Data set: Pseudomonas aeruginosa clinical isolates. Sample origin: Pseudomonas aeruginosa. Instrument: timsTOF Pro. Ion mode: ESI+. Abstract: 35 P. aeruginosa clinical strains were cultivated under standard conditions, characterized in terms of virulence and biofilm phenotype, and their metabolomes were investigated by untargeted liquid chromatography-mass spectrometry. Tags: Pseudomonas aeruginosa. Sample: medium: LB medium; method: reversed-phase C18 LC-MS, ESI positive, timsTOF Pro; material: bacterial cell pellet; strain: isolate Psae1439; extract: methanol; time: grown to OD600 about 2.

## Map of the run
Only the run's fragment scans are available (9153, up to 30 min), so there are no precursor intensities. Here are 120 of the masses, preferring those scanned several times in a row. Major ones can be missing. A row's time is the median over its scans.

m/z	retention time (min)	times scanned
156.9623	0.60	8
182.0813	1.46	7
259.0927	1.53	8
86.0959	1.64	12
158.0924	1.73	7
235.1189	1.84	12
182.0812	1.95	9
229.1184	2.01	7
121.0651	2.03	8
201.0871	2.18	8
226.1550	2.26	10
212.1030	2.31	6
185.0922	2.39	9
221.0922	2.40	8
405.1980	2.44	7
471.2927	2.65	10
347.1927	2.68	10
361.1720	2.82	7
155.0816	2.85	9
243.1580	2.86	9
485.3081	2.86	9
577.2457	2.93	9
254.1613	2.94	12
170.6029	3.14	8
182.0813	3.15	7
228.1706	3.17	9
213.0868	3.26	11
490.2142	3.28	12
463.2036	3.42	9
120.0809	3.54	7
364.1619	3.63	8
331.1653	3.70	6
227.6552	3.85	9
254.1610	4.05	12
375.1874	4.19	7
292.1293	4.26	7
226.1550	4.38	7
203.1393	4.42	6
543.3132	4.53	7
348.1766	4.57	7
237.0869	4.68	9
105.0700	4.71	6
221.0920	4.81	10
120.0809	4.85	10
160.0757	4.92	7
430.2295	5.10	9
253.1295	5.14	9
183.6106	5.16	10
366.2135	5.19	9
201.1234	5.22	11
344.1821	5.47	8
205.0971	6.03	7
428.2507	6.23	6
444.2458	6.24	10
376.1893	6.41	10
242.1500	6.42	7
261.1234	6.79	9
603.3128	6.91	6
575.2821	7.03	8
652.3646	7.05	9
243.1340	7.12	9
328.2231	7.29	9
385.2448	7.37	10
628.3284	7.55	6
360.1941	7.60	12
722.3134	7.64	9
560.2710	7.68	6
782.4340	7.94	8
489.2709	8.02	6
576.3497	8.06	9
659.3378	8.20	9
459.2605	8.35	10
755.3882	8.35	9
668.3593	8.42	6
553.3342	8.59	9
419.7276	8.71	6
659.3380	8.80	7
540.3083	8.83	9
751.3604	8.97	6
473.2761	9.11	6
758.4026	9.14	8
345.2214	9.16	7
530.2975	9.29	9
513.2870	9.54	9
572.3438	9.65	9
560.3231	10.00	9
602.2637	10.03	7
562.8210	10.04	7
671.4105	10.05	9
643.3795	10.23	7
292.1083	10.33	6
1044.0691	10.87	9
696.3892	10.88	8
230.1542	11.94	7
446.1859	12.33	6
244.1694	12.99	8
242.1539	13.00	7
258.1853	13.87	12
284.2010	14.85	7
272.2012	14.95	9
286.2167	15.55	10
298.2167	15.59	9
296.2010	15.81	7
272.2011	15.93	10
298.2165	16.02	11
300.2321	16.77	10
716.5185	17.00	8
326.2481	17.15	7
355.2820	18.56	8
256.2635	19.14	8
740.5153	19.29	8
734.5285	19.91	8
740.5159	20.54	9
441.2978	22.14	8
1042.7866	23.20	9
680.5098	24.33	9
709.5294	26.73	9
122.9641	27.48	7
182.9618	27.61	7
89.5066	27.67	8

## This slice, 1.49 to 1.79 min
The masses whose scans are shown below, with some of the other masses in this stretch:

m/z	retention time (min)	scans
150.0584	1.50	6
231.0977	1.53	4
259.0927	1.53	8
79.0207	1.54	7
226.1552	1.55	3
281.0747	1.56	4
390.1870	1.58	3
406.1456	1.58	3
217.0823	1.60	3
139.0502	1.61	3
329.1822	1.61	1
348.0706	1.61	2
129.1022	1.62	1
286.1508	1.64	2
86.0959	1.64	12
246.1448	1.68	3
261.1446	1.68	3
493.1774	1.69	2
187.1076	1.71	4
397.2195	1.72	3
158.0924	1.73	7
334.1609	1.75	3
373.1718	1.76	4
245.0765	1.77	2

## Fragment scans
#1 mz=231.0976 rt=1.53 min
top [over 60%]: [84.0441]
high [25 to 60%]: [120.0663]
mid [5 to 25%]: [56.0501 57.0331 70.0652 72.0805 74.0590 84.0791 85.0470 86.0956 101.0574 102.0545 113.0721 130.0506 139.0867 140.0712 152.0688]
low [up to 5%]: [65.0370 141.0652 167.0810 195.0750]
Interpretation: Composition C9H15N2O5+; not identified further. Estimated probability 1.00. Likely class: Carboxylic acids and derivatives.
Annotated peaks: 56.0501 = C3H6N+ (C6H9NO5 lost) | 57.0331 = C3H5O+ (C6H10N2O4 lost) | 70.0652 = C4H8N+ (C5H7NO5 lost) | 72.0805 = C4H10N+ (C5H5NO5 lost) | 84.0441 = C4H6NO+ (C5H9NO4 lost) | 86.0956 = C5H12N+ (C4H3NO5 lost) | 102.0545 = C4H8NO2+ (C5H7NO3 lost) | 120.0663 = C4H10NO3+ (C5H5NO2 lost) | 130.0506 = C5H8NO3+ (C4H7NO2 lost) | 139.0867 = C7H11N2O+ (C2H4O4 lost) | 140.0712 = C7H10NO2+ (C2H5NO3 lost) | 141.0652 = C6H9N2O2+ (C3H6O3 lost) | 167.0810 = C8H11N2O2+ (CH2O2 + H2O lost)

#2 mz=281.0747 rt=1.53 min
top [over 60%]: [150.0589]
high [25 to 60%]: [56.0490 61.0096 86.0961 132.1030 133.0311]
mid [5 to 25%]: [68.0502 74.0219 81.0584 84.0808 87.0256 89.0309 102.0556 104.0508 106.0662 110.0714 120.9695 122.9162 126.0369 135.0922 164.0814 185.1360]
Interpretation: By mass alone: 110.0714 C5H8N3+, 102.0556 C4H8NO2+, 86.0961 C5H12N+, 84.0808 C5H10N+, 68.0502 C4H6N+, 56.0490 C3H6N+. Possible markers: 110.0714 (histidine immonium), 86.0961 (leucine or isoleucine immonium), 84.0808 (lysine or pipecolate immonium). No formula scored well. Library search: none.

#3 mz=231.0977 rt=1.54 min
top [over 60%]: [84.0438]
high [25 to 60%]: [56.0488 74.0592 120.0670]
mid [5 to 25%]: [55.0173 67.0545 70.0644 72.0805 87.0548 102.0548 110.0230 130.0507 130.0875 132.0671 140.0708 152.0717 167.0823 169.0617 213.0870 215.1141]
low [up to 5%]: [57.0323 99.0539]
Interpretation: Composition C9H15N2O5+; not identified further. Estimated probability 1.00. Likely class: Carboxylic acids and derivatives.
Ranked candidates: CC(O)C(NC(=O)C1CCC(=O)N1)C(=O)O as [M+H]+ 17% | Glu-Thr, CC(O)C(NC(=O)C(N)CCC(=O)O)C(=O)O as [M+H-H2O]+ 4% | other 79%
Annotated peaks: 55.0173 = C3H3O+ (C6H12N2O4 lost) | 56.0488 = C3H6N+ (C6H9NO5 lost) | 67.0545 = C5H7+ (C4H8N2O5 lost) | 70.0644 = C4H8N+ (C5H7NO5 lost) | 72.0805 = C4H10N+ (C5H5NO5 lost) | 74.0592 = C3H8NO+ (C6H7NO4 lost) | 84.0438 = C4H6NO+ (C5H9NO4 lost) | 87.0548 = C3H7N2O+ (C6H8O4 lost) | 102.0548 = C4H8NO2+ (C5H7NO3 lost) | 110.0230 = C5H4NO2+ (C4H11NO3 lost) | 130.0507 = C5H8NO3+ (C4H7NO2 lost) | 140.0708 = C7H10NO2+ (C2H5NO3 lost) | 167.0823 = C8H11N2O2+ (CH2O2 + H2O lost) | 169.0617 = C7H9N2O3+ (C2H6O2 lost) | 213.0870 = C9H13N2O4+ (H2O lost)

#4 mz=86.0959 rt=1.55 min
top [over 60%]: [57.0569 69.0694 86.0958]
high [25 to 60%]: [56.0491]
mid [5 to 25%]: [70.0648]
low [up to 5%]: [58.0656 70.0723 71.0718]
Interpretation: Ion C5H12N+, likely [M+H]+ of C5H11N; structure open. Estimated probability 0.92.
Ranked candidates for C5H11N [M+H]+: pentan-2-imine, CCCC(C)=N 12% | 2-methylbutan-1-imine, CCC(C)C=N 7% | other 81%
Annotated peaks: 56.0491 = C3H6N+ (C2H6 lost) | 58.0656 = C3H8N+ (C2H4 lost) | 69.0694 = C5H9+ (NH3 lost) | 70.0648 = C4H8N+ (CH4 lost) | 86.0958 = C5H12N+ precursor

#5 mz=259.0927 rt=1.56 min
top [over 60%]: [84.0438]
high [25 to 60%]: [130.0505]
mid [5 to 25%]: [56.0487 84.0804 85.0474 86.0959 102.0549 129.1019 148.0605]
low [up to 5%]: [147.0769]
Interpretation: Composition C10H15N2O6+; not identified further. Estimated probability 1.00. Likely class: Carboxylic acids and derivatives.
Annotated peaks: 56.0487 = C3H6N+ | 84.0438 = C4H6NO+ (C6H9NO5 lost) | 84.0804 = C5H10N+ (C5H5NO6 lost) | 86.0959 = C5H12N+ (C5H3NO6 lost) | 102.0549 = C4H8NO2+ (C6H7NO4 lost) | 129.1019 = C6H13N2O+ (C4H2O5 lost) | 130.0505 = C5H8NO3+ (C5H7NO3 lost) | 147.0769 = C5H11N2O3+ (C5H4O3 lost) | 148.0605 = C5H10NO4+ (C5H5NO2 lost)

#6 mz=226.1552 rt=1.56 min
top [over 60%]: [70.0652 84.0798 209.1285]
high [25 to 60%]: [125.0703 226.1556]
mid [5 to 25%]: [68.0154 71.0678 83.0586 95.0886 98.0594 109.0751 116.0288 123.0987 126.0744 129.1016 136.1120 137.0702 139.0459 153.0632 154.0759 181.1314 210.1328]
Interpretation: Best ion formula, uncertain: C11H20N3O2+. This spectrum alone may not be enough to confirm it. Estimated probability 0.84.
Ranked candidates for C11H19N3O2 [M+H]+: NCCCCC1NC(=O)C2CCCN2C1=O 27% | other 73%
Annotated peaks: 70.0652 = C4H8N+ (C7H12N2O2 lost) | 98.0594 = C5H8NO+ (C6H12N2O lost) | 109.0751 = C6H9N2+ (C5H11NO2 lost) | 125.0703 = C6H9N2O+ (C5H11NO lost) | 129.1016 = C6H13N2O+ (C5H7NO lost) | 136.1120 = C9H14N+ (C2H6N2O2 lost) | 137.0702 = C7H9N2O+ (C4H11NO lost) | 209.1285 = C11H17N2O2+ (NH3 lost) | 226.1556 = C11H20N3O2+ precursor

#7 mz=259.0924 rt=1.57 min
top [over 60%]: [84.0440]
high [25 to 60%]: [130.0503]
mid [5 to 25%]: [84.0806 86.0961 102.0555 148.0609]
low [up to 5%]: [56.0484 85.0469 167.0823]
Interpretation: Composition C10H15N2O6+; not identified further. Estimated probability 1.00. Likely class: Carboxylic acids and derivatives.
Annotated peaks: 84.0440 = C4H6NO+ (C6H9NO5 lost) | 84.0806 = C5H10N+ (C5H5NO6 lost) | 86.0961 = C5H12N+ (C5H3NO6 lost) | 102.0555 = C4H8NO2+ (C6H7NO4 lost) | 130.0503 = C5H8NO3+ (C5H7NO3 lost) | 148.0609 = C5H10NO4+ (C5H5NO2 lost) | 167.0823 = C8H11N2O2+ (C2H4O4 lost)

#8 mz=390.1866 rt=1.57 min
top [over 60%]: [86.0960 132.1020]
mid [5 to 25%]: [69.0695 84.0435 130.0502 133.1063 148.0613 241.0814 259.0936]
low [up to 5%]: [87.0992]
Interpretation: Ion C16H28N3O8+, likely [M+H]+ of C16H27N3O8; structure open. Estimated probability 0.99.
Ranked candidates for C16H27N3O8 [M+H]+: Glu-Glu-Ile, CCC(C)C(NC(=O)C(CCC(=O)O)NC(=O)C(N)CCC(=O)O)C(=O)O 30% | Glu-Glu-Leu, CC(C)CC(NC(=O)C(CCC(=O)O)NC(=O)C(N)CCC(=O)O)C(=O)O 10% | Glu-Ile-Glu, CCC(C)C(NC(=O)C(N)CCC(=O)O)C(=O)NC(CCC(=O)O)C(=O)O 3% | other 57%
Annotated peaks: 69.0695 = C5H9+ | 84.0435 = C4H6NO+ | 86.0960 = C5H12N+ | 130.0502 = C5H8NO3+ | 132.1020 = C6H14NO2+ | 148.0613 = C5H10NO4+ | 241.0814 = C10H13N2O5+ (C6H15NO3 lost) | 259.0936 = C10H15N2O6+ (C6H13NO2 lost)

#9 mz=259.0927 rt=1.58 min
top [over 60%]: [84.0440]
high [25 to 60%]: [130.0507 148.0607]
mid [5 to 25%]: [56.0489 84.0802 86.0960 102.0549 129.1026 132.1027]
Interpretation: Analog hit: .gamma.-Glutamyl-L-glutamic Acid | NC(CCC(=O)NC(CCC(=O)O)C(=O)O)C(=O)O | [M+H]+ | delta -18.0106 | -H2O. Ion formula C10H15N2O6+. Treat the relationship as a lead only.
Annotated peaks: 56.0489 = C3H6N+ | 84.0440 = C4H6NO+ (C6H9NO5 lost) | 84.0802 = C5H10N+ (C5H5NO6 lost) | 102.0549 = C4H8NO2+ (C6H7NO4 lost) | 130.0507 = C5H8NO3+ (C5H7NO3 lost) | 148.0607 = C5H10NO4+ (C5H5NO2 lost)

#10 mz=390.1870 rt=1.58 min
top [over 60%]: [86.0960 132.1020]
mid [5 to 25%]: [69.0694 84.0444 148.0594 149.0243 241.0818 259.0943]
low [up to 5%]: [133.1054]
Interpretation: Ion C16H28N3O8+, likely [M+H]+ of C16H27N3O8; structure open. Estimated probability 0.99.
Ranked candidates for C16H27N3O8 [M+H]+: Glu-Glu-Ile, CCC(C)C(NC(=O)C(CCC(=O)O)NC(=O)C(N)CCC(=O)O)C(=O)O 30% | Glu-Glu-Leu, CC(C)CC(NC(=O)C(CCC(=O)O)NC(=O)C(N)CCC(=O)O)C(=O)O 10% | Glu-Ile-Glu, CCC(C)C(NC(=O)C(N)CCC(=O)O)C(=O)NC(CCC(=O)O)C(=O)O 3% | other 57%
Annotated peaks: 69.0694 = C5H9+ | 84.0444 = C4H6NO+ | 86.0960 = C5H12N+ | 132.1020 = C6H14NO2+ | 149.0243 = C8H5O3+ | 241.0818 = C10H13N2O5+ (C6H15NO3 lost)

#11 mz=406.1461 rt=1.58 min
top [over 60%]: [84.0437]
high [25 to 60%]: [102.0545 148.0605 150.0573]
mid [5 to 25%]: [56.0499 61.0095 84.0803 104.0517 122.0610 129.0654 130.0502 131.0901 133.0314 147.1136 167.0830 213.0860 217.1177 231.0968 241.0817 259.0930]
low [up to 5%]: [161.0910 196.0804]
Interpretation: Ion C15H24N3O10+, likely [M+H]+ of C15H23N3O10; structure open. Estimated probability 0.97.
Ranked candidates for C15H23N3O10 [M+H]+: H-Glu-Glu-Glu-OH, NC(CCC(=O)O)C(=O)NC(CCC(=O)O)C(=O)NC(CCC(=O)O)C(=O)O 49% | NC(CCC(=O)O)C(=O)OC(=O)CCC(N)C(=O)OC(=O)C(N)CCC(=O)O 3% | other 48%
Annotated peaks: 56.0499 = C3H6N+ | 84.0437 = C4H6NO+ | 84.0803 = C5H10N+ | 102.0545 = C4H8NO2+ | 122.0610 = C7H8NO+ | 129.0654 = C5H9N2O2+ | 130.0502 = C5H8NO3+ | 147.1136 = C6H15N2O2+ | 148.0605 = C5H10NO4+ | 217.1177 = C9H17N2O4+ (C6H7NO6 lost) | 231.0968 = C9H15N2O5+ (C6H9NO5 lost) | 241.0817 = C10H13N2O5+ (C5H11NO5 lost) | 259.0930 = C10H15N2O6+ (C5H9NO4 lost)

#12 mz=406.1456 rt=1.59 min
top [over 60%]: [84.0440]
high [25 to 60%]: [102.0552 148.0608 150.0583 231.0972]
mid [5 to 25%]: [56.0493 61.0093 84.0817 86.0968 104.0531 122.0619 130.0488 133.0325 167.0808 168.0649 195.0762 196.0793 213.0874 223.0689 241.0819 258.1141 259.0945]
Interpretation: Ion C15H24N3O10+, likely [M+H]+ of C15H23N3O10; structure open. Estimated probability 0.97.
Ranked candidates for C15H23N3O10 [M+H]+: H-Glu-Glu-Glu-OH, NC(CCC(=O)O)C(=O)NC(CCC(=O)O)C(=O)NC(CCC(=O)O)C(=O)O 49% | NC(CCC(=O)O)C(=O)OC(=O)CCC(N)C(=O)OC(=O)C(N)CCC(=O)O 3% | other 48%
Annotated peaks: 56.0493 = C3H6N+ | 84.0440 = C4H6NO+ | 84.0817 = C5H10N+ | 86.0968 = C5H12N+ | 102.0552 = C4H8NO2+ | 148.0608 = C5H10NO4+ | 167.0808 = C8H11N2O2+ | 168.0649 = C8H10NO3+ | 195.0762 = C9H11N2O3+ | 213.0874 = C9H13N2O4+ (C6H11NO6 lost) | 231.0972 = C9H15N2O5+ (C6H9NO5 lost) | 241.0819 = C10H13N2O5+ (C5H11NO5 lost)

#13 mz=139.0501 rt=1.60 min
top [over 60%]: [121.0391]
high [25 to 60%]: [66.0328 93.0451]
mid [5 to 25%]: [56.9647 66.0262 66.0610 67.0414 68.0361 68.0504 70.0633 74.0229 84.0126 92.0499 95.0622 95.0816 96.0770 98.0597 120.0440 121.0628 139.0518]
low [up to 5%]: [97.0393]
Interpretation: [M+H]+ of C6H6N2O2, probably Urocanic acid, O=C(O)C=Cc1cnc[nH]1. Estimated probability 0.75. Likely class: Azoles. A better scan would help confirm this.
Ranked candidates for C6H6N2O2 [M+H]+: Urocanic acid, O=C(O)C=Cc1cnc[nH]1 75% | other 25%
Annotated peaks: 68.0504 = C4H6N+ (C2HNO2 lost) | 74.0229 = C2H4NO2+ (C4H3N lost) | 93.0451 = C5H5N2+ (CH2O2 lost) | 97.0393 = C4H5N2O+ (C2H2O lost) | 121.0391 = C6H5N2O+ (H2O lost) | 139.0518 = C6H7N2O2+ precursor

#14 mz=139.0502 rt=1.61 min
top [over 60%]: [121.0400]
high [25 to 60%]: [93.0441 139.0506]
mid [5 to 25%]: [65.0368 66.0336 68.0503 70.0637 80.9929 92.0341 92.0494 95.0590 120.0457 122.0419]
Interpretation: C6H6N2O2, seen as [M+H]+. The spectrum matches Urocanic acid, O=C(O)C=Cc1c[nH]cn1 (MSI level 2). Belongs to Azoles.
Annotated peaks: 66.0336 = C4H4N+ (C2H3NO2 lost) | 93.0441 = C5H5N2+ (CH2O2 lost) | 121.0400 = C6H5N2O+ (H2O lost) | 139.0506 = C6H7N2O2+ precursor

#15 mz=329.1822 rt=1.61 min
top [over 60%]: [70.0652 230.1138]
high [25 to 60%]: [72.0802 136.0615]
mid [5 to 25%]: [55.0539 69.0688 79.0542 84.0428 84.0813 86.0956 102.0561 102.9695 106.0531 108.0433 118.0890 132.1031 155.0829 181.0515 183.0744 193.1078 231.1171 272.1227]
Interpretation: Best ion formula, uncertain: C14H25N4O5+. Estimated probability 0.58.
Ranked candidates for C14H24N4O5 [M+H]+: CC(C)C(N)C(=O)N1CCCC1C(=O)NCC(=O)NCC(=O)O 29% | Val-Pro-Asn, CC(C)C(N)C(=O)N1CCCC1C(=O)NC(CC(N)=O)C(=O)O 6% | CC(C)C(N)C(=O)NCC(=O)N1CCCC1C(=O)NCC(=O)O 5% | other 60%
Annotated peaks: 55.0539 = C4H7+ | 70.0652 = C4H8N+ | 72.0802 = C4H10N+ | 79.0542 = C6H7+ | 84.0813 = C5H10N+ | 86.0956 = C5H12N+ | 136.0615 = C4H10NO4+ (C10H15N3O lost) | 181.0515 = C12H7NO+• | 230.1138 = C9H16N3O4+ (C5H9NO lost)

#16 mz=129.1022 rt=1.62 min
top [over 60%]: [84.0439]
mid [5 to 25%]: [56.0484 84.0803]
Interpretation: Composition C6H13N2O+; not identified further. Possibly formed in the source. Estimated probability 1.00.
Annotated peaks: 84.0439 = C4H6NO+ (C2H7N lost) | 84.0803 = C5H10N+ (CH3NO lost)

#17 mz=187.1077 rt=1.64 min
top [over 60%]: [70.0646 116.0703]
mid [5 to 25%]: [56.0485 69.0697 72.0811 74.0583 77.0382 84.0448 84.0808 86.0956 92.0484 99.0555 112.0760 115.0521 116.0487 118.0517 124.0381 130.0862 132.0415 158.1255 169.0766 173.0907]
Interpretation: Ion C8H15N2O3+, likely [M+H]+ of C8H14N2O3; structure open. Estimated probability 0.98. Likely class: Carboxylic acids and derivatives.
Ranked candidates for C8H14N2O3 [M+H]+: Alanyl-proline, CC(N)C(=O)N1CCCC1C(=O)O 20% | 1-[2-(methylamino)acetyl]pyrrolidine-2-carboxylic acid, CNCC(=O)N1CCCC1C(=O)O 3% | other 77%
Annotated peaks: 69.0697 = C5H9+ (C3H6N2O3 lost) | 70.0646 = C4H8N+ (C4H7NO3 lost) | 72.0811 = C4H10N+ (C4H5NO3 lost) | 77.0382 = C6H5+ | 84.0448 = C4H6NO+ (C4H9NO2 lost) | 84.0808 = C5H10N+ (C3H5NO3 lost) | 86.0956 = C5H12N+ (C3H3NO3 lost) | 99.0555 = C4H7N2O+ (C4H8O2 lost) | 112.0760 = C6H10NO+ (C2H5NO2 lost) | 116.0487 = C8H6N+ | 116.0703 = C5H10NO2+ (C3H5NO lost) | 118.0517 = C7H6N2+• | 130.0862 = C6H12NO2+ (C2H3NO lost)

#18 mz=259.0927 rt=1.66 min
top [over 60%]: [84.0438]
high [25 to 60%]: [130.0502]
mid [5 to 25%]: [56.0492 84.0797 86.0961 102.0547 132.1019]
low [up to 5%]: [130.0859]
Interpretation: Composition C10H15N2O6+; not identified further. Estimated probability 1.00. Likely class: Carboxylic acids and derivatives.
Annotated peaks: 56.0492 = C3H6N+ | 84.0438 = C4H6NO+ (C6H9NO5 lost) | 86.0961 = C5H12N+ (C5H3NO6 lost) | 102.0547 = C4H8NO2+ (C6H7NO4 lost) | 130.0502 = C5H8NO3+ (C5H7NO3 lost) | 130.0859 = C6H12NO2+ (C4H3NO4 lost)

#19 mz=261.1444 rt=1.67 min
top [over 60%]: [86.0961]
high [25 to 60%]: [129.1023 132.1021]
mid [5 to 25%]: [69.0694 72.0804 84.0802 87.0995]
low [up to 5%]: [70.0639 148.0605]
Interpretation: Ion C11H21N2O5+, likely [M+H]+ of C11H20N2O5; structure open. Estimated probability 0.92. Likely class: Carboxylic acids and derivatives. A better scan would help confirm this.
Ranked candidates for C11H20N2O5 [M+H]+: gamma-Glutamylleucine, CC(C)CC(NC(=O)CCC(N)C(=O)O)C(=O)O 19% | gamma-Glu-Ile, CCC(C)C(NC(=O)CCC(N)C(=O)O)C(=O)O 8% | 2-[[(4S)-4-amino-4-carboxybutanoyl]amino]hexanoic acid, CCCCC(NC(=O)CCC(N)C(=O)O)C(=O)O 4% | Glu-Leu, CC(C)CC(NC(=O)C(N)CCC(=O)O)C(=O)O 4% | other 65%
Annotated peaks: 69.0694 = C5H9+ (C6H12N2O5 lost) | 72.0804 = C4H10N+ (C7H11NO5 lost) | 84.0802 = C5H10N+ (C6H11NO5 lost) | 86.0961 = C5H12N+ (C6H9NO5 lost) | 129.1023 = C6H13N2O+ (C5H8O4 lost) | 132.1021 = C6H14NO2+ (C5H7NO3 lost) | 148.0605 = C5H10NO4+ (C6H11NO lost)

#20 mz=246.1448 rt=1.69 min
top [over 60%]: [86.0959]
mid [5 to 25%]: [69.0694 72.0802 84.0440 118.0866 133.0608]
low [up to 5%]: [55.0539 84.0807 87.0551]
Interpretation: Composition C10H20N3O4+; not identified further. Estimated probability 1.00. Likely class: Carboxylic acids and derivatives. Possibly formed in the source.
Annotated peaks: 55.0539 = C4H7+ (C6H13N3O4 lost) | 69.0694 = C5H9+ (C5H11N3O4 lost) | 72.0802 = C4H10N+ (C6H10N2O4 lost) | 84.0440 = C4H6NO+ (C6H14N2O3 lost) | 84.0807 = C5H10N+ (C5H10N2O4 lost) | 86.0959 = C5H12N+ (C5H8N2O4 lost) | 87.0551 = C3H7N2O+ (C7H13NO3 lost) | 118.0866 = C5H12NO2+ (C5H8N2O2 lost) | 133.0608 = C4H9N2O3+ (C6H11NO lost)

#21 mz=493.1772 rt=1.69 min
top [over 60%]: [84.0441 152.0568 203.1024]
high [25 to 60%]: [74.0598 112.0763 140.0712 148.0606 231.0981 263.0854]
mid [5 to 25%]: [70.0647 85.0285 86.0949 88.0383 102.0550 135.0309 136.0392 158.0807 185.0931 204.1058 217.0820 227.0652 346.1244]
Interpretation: Ion C18H29N4O12+, likely [M+H]+ of C18H28N4O12; structure open. Estimated probability 0.96. Likely class: Polypeptides.
Ranked candidates for C18H28N4O12 [M+H]+: CC(O)C(N)C(=O)NC(CCC(=O)O)C(=O)NC(CC(=O)O)C(=O)NC(CCC(=O)O)C(=O)O (in silico) 14% | other 86%
Annotated peaks: 70.0647 = C4H8N+ | 74.0598 = C3H8NO+ | 84.0441 = C4H6NO+ | 85.0285 = C4H5O2+ | 102.0550 = C4H8NO2+ | 112.0763 = C6H10NO+ | 135.0309 = C5H3N4O+ | 136.0392 = C7H6NO2+ | 140.0712 = C7H10NO2+ | 148.0606 = C5H10NO4+ | 158.0807 = C7H12NO3+ | 185.0931 = C8H13N2O3+ | 203.1024 = C8H15N2O4+ | 217.0820 = C8H13N2O5+ | 231.0981 = C9H15N2O5+ | 346.1244 = C13H20N3O8+ (C5H9NO4 lost)

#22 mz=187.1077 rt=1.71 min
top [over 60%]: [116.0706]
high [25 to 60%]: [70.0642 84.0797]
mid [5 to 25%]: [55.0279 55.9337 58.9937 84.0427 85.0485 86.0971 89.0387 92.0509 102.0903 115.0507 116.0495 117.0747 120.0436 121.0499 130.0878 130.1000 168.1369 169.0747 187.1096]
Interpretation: Ion C8H15N2O3+, likely [M+H]+ of C8H14N2O3; structure open. Estimated probability 0.95. Likely class: Carboxylic acids and derivatives.
Ranked candidates for C8H14N2O3 [M+H]+: Alanyl-proline, CC(N)C(=O)N1CCCC1C(=O)O 24% | other 76%
Annotated peaks: 70.0642 = C4H8N+ (C4H7NO3 lost) | 86.0971 = C5H12N+ (C3H3NO3 lost) | 89.0387 = C7H5+ | 115.0507 = C4H7N2O2+ (C4H8O lost) | 116.0495 = C8H6N+ | 116.0706 = C5H10NO2+ (C3H5NO lost) | 120.0436 = C7H6NO+ | 187.1096 = C8H15N2O3+ precursor

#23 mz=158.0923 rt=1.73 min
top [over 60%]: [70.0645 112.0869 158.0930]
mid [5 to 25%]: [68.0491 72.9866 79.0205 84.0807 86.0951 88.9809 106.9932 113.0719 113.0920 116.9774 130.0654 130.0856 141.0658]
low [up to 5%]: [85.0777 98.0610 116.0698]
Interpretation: Ion C6H12N3O2+, likely [M+H]+ of C6H11N3O2; structure open. Estimated probability 0.84. Likely class: Carboxylic acids and derivatives.
Ranked candidates for C6H11N3O2 [M+H]+: 2-amino-5-(cyanoamino)pentanoic acid, N#CNCCCC(N)C(=O)O 19% | NC1=NCCCC(C(=O)O)N1 4% | other 77%
Annotated peaks: 68.0491 = C4H6N+ (C2H6N2O2 lost) | 70.0645 = C4H8N+ (C2H4N2O2 lost) | 84.0807 = C5H10N+ (CH2N2O2 lost) | 98.0610 = C5H8NO+ (CH4N2O lost) | 112.0869 = C5H10N3+ (CH2O2 lost) | 113.0719 = C5H9N2O+ (CH3NO lost) | 116.0698 = C5H10NO2+ (CH2N2 lost) | 141.0658 = C6H9N2O2+ (NH3 lost) | 158.0930 = C6H12N3O2+ precursor

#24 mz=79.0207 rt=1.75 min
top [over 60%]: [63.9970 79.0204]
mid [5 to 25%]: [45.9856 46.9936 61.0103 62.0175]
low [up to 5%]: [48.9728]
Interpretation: [M+H]+ of C2H6OS, probably Dimethyl sulfoxide, C[S+](C)[O-]. Estimated probability 0.78.
Ranked candidates for C2H6OS [M+H]+: Dimethyl sulfoxide, C[S+](C)[O-] 78% | other 22%
Annotated peaks: 61.0103 = C2H5S+ (H2O lost) | 79.0204 = C2H7OS+ precursor

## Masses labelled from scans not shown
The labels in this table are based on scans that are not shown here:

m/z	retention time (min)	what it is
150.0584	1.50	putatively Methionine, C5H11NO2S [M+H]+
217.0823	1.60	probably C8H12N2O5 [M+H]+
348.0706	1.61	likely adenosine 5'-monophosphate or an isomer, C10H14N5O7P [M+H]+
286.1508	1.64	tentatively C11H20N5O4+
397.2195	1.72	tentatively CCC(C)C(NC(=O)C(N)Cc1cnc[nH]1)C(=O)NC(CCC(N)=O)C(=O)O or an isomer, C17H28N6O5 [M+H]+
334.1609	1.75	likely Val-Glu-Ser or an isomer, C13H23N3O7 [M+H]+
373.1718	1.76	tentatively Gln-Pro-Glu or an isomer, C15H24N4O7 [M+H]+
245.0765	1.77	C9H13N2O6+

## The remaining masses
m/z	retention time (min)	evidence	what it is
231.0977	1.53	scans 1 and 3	C9H15N2O5+
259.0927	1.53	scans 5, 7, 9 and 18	C10H15N2O6+
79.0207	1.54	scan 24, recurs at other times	likely Dimethyl sulfoxide, C2H6OS [M+H]+, usually a lab contaminant (perhaps background, or a peak's tail)
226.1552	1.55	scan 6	tentatively C11H20N3O2+
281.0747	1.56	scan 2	unlabelled
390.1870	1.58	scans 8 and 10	probably C16H27N3O8 [M+H]+
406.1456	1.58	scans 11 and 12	probably C15H23N3O10 [M+H]+
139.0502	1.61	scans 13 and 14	likely Urocanic acid, C6H6N2O2 [M+H]+
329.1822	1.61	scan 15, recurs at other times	tentatively C14H25N4O5+ (perhaps background, or a peak's tail)
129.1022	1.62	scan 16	C6H13N2O+
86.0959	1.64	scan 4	probably C5H11N [M+H]+
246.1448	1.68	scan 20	C10H20N3O4+
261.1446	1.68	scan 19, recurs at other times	probably C11H20N2O5 [M+H]+ (perhaps background, or a peak's tail)
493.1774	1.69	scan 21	probably C18H28N4O12 [M+H]+
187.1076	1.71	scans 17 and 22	probably C8H14N2O3 [M+H]+
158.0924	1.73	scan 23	probably C6H11N3O2 [M+H]+